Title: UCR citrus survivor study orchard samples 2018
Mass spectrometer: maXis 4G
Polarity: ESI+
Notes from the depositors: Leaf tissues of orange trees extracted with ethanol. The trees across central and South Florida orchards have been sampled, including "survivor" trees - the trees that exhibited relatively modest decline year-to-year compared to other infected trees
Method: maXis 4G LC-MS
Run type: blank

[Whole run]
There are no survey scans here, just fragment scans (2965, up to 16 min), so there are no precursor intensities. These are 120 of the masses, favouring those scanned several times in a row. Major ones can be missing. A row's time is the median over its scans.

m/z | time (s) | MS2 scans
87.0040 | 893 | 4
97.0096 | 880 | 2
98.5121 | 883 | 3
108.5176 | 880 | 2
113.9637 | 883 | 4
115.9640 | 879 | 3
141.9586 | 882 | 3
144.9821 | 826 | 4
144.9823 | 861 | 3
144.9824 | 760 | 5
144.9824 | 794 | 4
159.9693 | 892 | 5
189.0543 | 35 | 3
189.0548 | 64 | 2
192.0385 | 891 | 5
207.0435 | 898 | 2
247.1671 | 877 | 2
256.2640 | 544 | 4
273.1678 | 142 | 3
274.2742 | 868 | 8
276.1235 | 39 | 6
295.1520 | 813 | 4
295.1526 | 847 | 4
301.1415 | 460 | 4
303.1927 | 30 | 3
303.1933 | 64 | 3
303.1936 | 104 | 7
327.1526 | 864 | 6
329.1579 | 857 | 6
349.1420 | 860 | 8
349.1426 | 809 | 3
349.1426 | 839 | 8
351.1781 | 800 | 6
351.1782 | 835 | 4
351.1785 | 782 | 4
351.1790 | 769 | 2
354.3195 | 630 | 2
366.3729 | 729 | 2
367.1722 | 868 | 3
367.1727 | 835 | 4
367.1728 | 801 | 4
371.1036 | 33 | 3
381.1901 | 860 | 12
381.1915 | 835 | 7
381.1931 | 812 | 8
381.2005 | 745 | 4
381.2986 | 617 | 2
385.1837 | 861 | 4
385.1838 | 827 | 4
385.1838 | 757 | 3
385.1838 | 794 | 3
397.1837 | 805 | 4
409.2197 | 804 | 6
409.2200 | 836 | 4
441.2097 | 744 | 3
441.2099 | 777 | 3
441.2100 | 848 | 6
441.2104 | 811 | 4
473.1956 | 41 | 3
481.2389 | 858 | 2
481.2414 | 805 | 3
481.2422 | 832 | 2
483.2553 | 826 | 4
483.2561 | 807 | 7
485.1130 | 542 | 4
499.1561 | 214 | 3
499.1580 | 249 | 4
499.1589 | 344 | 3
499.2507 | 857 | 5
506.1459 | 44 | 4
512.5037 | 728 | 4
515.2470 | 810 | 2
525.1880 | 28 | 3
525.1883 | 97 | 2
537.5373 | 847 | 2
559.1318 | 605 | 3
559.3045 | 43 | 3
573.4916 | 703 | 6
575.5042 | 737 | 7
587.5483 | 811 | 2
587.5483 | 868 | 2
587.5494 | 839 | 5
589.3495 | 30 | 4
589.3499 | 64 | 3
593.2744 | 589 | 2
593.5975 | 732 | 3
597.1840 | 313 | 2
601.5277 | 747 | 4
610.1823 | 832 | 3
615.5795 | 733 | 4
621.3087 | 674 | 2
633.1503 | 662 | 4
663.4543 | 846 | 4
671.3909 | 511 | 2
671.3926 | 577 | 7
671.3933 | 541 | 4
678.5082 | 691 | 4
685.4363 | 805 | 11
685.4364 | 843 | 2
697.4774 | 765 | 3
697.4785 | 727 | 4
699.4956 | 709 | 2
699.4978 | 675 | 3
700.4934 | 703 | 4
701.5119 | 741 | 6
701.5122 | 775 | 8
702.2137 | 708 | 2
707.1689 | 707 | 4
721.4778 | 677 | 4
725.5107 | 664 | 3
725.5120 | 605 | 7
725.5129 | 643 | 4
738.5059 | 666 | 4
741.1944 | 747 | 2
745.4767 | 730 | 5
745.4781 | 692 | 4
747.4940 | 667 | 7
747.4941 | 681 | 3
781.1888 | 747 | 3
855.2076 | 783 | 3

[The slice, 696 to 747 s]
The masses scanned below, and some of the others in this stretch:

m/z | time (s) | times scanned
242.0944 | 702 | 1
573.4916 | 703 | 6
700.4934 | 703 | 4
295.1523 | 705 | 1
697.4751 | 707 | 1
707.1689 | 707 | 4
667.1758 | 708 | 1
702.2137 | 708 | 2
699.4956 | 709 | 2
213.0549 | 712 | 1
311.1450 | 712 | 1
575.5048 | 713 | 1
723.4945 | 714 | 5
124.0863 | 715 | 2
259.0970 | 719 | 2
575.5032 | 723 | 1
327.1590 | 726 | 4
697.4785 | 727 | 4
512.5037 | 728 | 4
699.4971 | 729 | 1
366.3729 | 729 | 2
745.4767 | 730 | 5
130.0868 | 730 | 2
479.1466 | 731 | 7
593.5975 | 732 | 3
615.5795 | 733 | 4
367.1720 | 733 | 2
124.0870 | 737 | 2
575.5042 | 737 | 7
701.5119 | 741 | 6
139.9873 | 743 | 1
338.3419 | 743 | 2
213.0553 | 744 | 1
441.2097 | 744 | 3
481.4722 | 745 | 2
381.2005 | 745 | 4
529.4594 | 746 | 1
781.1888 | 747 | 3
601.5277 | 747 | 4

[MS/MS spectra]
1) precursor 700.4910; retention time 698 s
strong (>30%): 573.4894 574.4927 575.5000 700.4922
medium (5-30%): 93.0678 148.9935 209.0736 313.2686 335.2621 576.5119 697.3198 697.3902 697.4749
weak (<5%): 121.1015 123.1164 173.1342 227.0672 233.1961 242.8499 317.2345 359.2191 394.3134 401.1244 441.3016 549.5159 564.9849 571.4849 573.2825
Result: Likely the lipid PA 35:4 (C38H67O8P, [M+NH4]+). Confidence 0.74.
Assigned peaks:
  227.0672 C7H16O6P+
  359.2191 C15H36O7P+
  571.4849 C34H68O4P+
  573.4894 C37H65O4+
  575.5000 C37H67O4+
  700.4922 C38H71NO8P+ precursor

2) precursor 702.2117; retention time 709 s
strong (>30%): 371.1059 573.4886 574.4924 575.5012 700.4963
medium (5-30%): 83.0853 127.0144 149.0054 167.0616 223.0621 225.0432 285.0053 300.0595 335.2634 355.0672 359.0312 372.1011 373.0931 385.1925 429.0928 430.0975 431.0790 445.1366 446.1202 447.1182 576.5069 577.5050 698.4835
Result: Reads as siloxane background ion. This scan alone may not settle the call. Confidence 0.93.

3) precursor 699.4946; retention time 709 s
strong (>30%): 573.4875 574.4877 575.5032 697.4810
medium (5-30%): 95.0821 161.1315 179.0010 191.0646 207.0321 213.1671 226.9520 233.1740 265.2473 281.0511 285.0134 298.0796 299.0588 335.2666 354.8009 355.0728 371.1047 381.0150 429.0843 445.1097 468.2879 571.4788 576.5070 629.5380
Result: Formula candidates: C41H67N2O7+, score 0.17. Small ions: 161.1315 C12H17+.

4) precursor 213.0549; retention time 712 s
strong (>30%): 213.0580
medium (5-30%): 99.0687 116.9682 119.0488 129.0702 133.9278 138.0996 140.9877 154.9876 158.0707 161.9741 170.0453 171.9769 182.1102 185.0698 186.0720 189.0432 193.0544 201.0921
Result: Not annotated.

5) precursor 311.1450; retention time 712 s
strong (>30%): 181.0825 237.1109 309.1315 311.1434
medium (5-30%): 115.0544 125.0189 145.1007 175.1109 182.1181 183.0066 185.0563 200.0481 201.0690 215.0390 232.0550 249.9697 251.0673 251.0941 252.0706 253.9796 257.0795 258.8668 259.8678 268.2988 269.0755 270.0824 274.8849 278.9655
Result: Small ions: 145.1007 C11H13+, 115.0544 C9H7+.

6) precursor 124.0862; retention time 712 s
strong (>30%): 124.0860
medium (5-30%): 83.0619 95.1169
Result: Reads as inorganic or metal-containing ion. This scan alone may not settle the call. Confidence 0.70.

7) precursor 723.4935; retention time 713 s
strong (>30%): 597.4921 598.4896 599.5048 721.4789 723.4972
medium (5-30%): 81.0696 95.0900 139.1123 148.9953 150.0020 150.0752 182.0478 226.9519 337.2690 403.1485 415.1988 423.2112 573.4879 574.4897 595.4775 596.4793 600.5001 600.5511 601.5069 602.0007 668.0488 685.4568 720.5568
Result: C41H72O8P+; most likely C41H71O8P as [M+H]+. No structure assigned.

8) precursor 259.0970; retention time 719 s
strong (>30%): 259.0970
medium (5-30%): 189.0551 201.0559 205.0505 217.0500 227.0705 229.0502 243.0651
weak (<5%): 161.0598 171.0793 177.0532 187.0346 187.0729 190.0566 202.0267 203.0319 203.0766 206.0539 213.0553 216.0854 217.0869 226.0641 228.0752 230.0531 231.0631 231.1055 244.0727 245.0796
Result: C15H15O4+; most likely C15H14O4 as [M+H]+. No structure assigned. Confidence 0.90.
Assigned peaks:
  161.0598 C10H9O2+
  171.0793 C12H11O+
  189.0551 C11H9O3+
  202.0267 C11H6O4+•
  213.0553 C13H9O3+
  217.0500 C12H9O4+
  217.0869 C13H13O3+
  227.0705 C14H11O3+
  229.0502 C13H9O4+
  243.0651 C14H11O4+
  244.0727 C14H12O4+•
  245.0796 C14H13O4+
  259.0970 C15H15O4+ precursor
Structure candidates for C15H14O4 [M+H]+, most likely first:
  Xanthoxyletin, COc1c2c(cc3oc(=O)ccc13)OC(C)(C)C=C2 (0.24)
  5-Methoxyseselin, COc1cc2c(c3oc(=O)ccc13)C=CC(C)(C)O2 (0.07)
  other (0.69)

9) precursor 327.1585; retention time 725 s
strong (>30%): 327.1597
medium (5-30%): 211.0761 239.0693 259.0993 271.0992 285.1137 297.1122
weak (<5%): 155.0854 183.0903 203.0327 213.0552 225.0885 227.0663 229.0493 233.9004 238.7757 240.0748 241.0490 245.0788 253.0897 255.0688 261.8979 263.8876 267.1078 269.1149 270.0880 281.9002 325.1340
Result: The ion is C20H23O4+. This scan alone may not settle the call.

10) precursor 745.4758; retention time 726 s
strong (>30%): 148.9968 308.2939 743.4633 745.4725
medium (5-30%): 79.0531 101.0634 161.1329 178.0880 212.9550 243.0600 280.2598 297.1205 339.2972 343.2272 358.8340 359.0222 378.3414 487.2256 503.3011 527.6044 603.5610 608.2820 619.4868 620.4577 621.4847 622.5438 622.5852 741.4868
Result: Tentative composition C41H71NaO8P+. This scan alone may not settle the call.

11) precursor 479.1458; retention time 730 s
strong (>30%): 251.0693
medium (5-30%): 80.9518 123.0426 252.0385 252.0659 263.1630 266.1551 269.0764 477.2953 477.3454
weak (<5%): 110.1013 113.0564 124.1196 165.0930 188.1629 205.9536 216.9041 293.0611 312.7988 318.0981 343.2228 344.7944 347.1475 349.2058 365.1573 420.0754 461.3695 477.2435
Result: The ion is C28H24NaO6+. This scan alone may not settle the call. Confidence 0.94.
Assigned peaks:
  113.0564 C4H10NaO2+
  251.0693 C16H11O3+

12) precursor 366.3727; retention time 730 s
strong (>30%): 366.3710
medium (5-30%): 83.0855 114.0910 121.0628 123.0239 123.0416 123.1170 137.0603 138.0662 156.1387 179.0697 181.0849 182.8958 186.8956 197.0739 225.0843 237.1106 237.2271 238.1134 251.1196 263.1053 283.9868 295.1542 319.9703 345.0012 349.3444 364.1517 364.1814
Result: Tentative composition C24H48NO+. Much of the strong signal is not assigned to this ion.

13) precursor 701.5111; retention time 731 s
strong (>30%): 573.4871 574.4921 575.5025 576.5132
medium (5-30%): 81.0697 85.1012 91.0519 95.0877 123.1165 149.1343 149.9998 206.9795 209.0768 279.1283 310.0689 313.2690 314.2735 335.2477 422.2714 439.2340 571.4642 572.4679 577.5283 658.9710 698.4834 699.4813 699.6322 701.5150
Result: [M+H]+ of C39H73O8P; probably 1-palmitoyl-2-linoleoyl-glycero-3-phosphoethanol, CCCCCC=CCC=CCCCCCCCC(=O)OC(COC(=O)CCCCCCCCCCCCCCC)COP(=O)(O)OCC or a near isomer. Confidence 0.74. Class: Glycerophospholipids.
Assigned peaks:
  81.0697 C6H9+
  85.1012 C6H13+
  123.1165 C9H15+
  573.4871 C37H65O4+
  575.5025 C37H67O4+
  576.5132 C37H68O4+•
  701.5150 C39H74O8P+ precursor
Structure candidates for C39H73O8P [M+H]+, most likely first:
  1-palmitoyl-2-linoleoyl-glycero-3-phosphoethanol, CCCCCC=CCC=CCCCCCCCC(=O)OC(COC(=O)CCCCCCCCCCCCCCC)COP(=O)(O)OCC (0.21)
  CCCCCC=CCC=CCCCCCCCC(=O)OCC(COP(=O)(O)OCC)OC(=O)CCCCCCCCCCCCCCC (0.05)
  CCCCCCCC=CCCCCCCCC(=O)OCC(COP(=O)(O)OCC)OC(=O)CCCCCCCC=CCCCCCCC (0.05)
  CCCCCC=CCCCCCCCC(=O)OCC(COP(=O)(O)OCC)OC(=O)CCCCCCCC=CCCCCCCCCC (0.04)
  CCCCC=CCC=CCCCCCCCC(=O)OC(COC(=O)CCCCCCCCCCCCCCCC)COP(=O)(O)OCC (0.03)
  other (0.62)

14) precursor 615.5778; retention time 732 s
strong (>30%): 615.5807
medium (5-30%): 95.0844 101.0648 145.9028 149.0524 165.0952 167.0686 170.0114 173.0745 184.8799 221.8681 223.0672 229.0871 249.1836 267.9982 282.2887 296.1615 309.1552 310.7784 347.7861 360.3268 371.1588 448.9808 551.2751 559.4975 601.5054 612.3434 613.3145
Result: Tentative composition C38H76N2NaO2+. Another ion of the same compound would help confirm this.

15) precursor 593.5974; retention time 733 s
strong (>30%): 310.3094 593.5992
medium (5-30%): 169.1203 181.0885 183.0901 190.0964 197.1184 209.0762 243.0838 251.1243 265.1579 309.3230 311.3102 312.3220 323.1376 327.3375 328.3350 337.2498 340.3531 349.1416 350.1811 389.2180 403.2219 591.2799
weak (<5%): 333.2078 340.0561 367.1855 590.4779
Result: Tentatively CCCCCCCCCCCCCCCCCC(=O)NCCNC(=O)CCCCCCCCCCCCCCCCC or a related isomer (C38H76N2O2, [M+H]+). Confidence 0.51.
Assigned peaks:
  310.3094 C20H40NO+
  327.3375 C20H43N2O+
  593.5992 C38H77N2O2+ precursor

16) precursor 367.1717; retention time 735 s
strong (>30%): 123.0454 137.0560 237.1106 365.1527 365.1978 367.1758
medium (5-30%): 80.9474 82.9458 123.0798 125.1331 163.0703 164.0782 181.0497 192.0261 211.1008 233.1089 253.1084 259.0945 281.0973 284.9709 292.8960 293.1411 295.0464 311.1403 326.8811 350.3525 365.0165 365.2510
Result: Small ions: 125.1331 C9H17+.

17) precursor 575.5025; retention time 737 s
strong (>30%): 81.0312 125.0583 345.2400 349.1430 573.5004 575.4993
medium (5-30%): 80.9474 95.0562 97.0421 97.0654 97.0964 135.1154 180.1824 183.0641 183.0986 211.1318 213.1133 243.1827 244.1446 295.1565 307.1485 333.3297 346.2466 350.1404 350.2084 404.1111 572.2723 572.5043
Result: Tentative composition C37H67O4+. This scan alone may not settle the call. Much of the strong signal is not assigned to this ion.

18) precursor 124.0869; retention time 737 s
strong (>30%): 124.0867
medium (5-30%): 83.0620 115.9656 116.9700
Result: Reads as inorganic or metal-containing ion. This scan alone may not settle the call. Confidence 0.78.

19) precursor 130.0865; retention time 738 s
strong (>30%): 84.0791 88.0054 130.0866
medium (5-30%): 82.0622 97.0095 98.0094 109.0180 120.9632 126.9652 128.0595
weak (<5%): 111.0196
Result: The ion is C6H12NO2+.

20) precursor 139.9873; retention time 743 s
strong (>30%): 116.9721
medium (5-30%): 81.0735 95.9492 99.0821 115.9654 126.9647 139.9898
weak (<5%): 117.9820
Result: Reads as inorganic or metal-containing ion. Confidence 0.80.

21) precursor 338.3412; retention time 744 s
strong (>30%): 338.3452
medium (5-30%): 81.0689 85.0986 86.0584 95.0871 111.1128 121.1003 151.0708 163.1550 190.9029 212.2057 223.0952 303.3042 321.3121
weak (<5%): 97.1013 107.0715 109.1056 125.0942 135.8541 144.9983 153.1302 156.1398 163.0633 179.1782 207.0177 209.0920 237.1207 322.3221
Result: Neutral losses: H2O + NH3 to 303.3042. Small ions: 121.1003 C9H13+, 97.1013 C7H13+.

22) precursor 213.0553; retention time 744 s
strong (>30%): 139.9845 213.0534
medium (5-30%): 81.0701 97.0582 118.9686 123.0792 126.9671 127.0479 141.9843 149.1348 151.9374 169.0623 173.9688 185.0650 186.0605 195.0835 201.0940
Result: Tentative composition C13H9O3+. This scan alone may not settle the call. Much of the strong signal is not assigned to this ion.

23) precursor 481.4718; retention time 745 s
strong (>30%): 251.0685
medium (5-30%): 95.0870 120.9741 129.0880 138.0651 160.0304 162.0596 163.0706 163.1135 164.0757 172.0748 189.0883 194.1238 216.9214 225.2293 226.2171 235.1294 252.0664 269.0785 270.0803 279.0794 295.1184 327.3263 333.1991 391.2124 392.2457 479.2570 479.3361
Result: Tentative composition C30H61N2O2+. This scan alone may not settle the call. Much of the strong signal is not assigned to this ion.

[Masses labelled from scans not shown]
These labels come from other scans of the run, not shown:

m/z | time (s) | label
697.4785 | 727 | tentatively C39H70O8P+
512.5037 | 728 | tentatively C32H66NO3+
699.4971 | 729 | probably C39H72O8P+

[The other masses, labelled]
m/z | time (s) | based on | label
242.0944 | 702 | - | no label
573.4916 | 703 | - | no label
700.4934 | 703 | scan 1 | likely PA 35:4, C38H67O8P [M+NH4]+
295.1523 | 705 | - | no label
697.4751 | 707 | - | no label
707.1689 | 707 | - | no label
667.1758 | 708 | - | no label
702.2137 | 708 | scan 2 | probably a siloxane background ion
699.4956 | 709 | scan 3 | no label
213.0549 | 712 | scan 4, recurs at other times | no label (perhaps background, or a peak's tail)
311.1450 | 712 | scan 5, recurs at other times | no label (perhaps background, or a peak's tail)
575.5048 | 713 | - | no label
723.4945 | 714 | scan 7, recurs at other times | probably C41H71O8P [M+H]+ (perhaps background, or a peak's tail)
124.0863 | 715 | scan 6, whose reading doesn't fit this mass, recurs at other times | no label (perhaps background, or a peak's tail)
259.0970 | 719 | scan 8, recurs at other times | probably C15H14O4 [M+H]+ (perhaps background, or a peak's tail)
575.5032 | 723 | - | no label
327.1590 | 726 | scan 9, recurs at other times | probably C20H23O4+ (perhaps background, or a peak's tail)
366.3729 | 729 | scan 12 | tentatively C24H48NO+ (the spectrum may be mixed)
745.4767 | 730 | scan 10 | tentatively C41H71NaO8P+
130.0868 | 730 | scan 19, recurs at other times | probably C6H12NO2+ (perhaps background, or a peak's tail)
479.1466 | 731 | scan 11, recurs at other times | probably C28H24NaO6+ (perhaps background, or a peak's tail)
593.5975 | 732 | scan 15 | tentatively CCCCCCCCCCCCCCCCCC(=O)NCCNC(=O)CCCCCCCCCCCCCCCCC or an isomer, C38H76N2O2 [M+H]+, usually a lab contaminant
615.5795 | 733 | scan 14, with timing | probably [M+Na]+ of the molecule that gives 593.5975 (C38H76N2O2), usually a lab contaminant
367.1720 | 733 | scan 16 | no label
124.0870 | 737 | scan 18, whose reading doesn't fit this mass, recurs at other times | no label (perhaps background, or a peak's tail)
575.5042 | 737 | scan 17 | tentatively C37H67O4+ (the spectrum may be mixed)
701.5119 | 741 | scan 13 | likely 1-palmitoyl-2-linoleoyl-glycero-3-phosphoethanol or an isomer, C39H73O8P [M+H]+
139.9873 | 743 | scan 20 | probably an inorganic or metal-containing ion
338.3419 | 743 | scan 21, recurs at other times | no label (perhaps background, or a peak's tail)
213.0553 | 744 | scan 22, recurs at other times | tentatively C13H9O3+ (the spectrum may be mixed) (perhaps background, or a peak's tail)
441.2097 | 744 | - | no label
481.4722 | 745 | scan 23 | tentatively C30H61N2O2+ (the spectrum may be mixed)
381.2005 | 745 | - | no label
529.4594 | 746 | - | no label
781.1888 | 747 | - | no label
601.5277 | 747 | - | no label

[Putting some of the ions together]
- At 732 s, 2 masses probably come from one molecule, tentatively CCCCCCCCCCCCCCCCCC(=O)NCCNC(=O)CCCCCCCCCCCCCCCCC or an isomer (C38H76N2O2), usually a lab contaminant: 593.5975 [M+H]+ and 615.5795 [M+Na]+.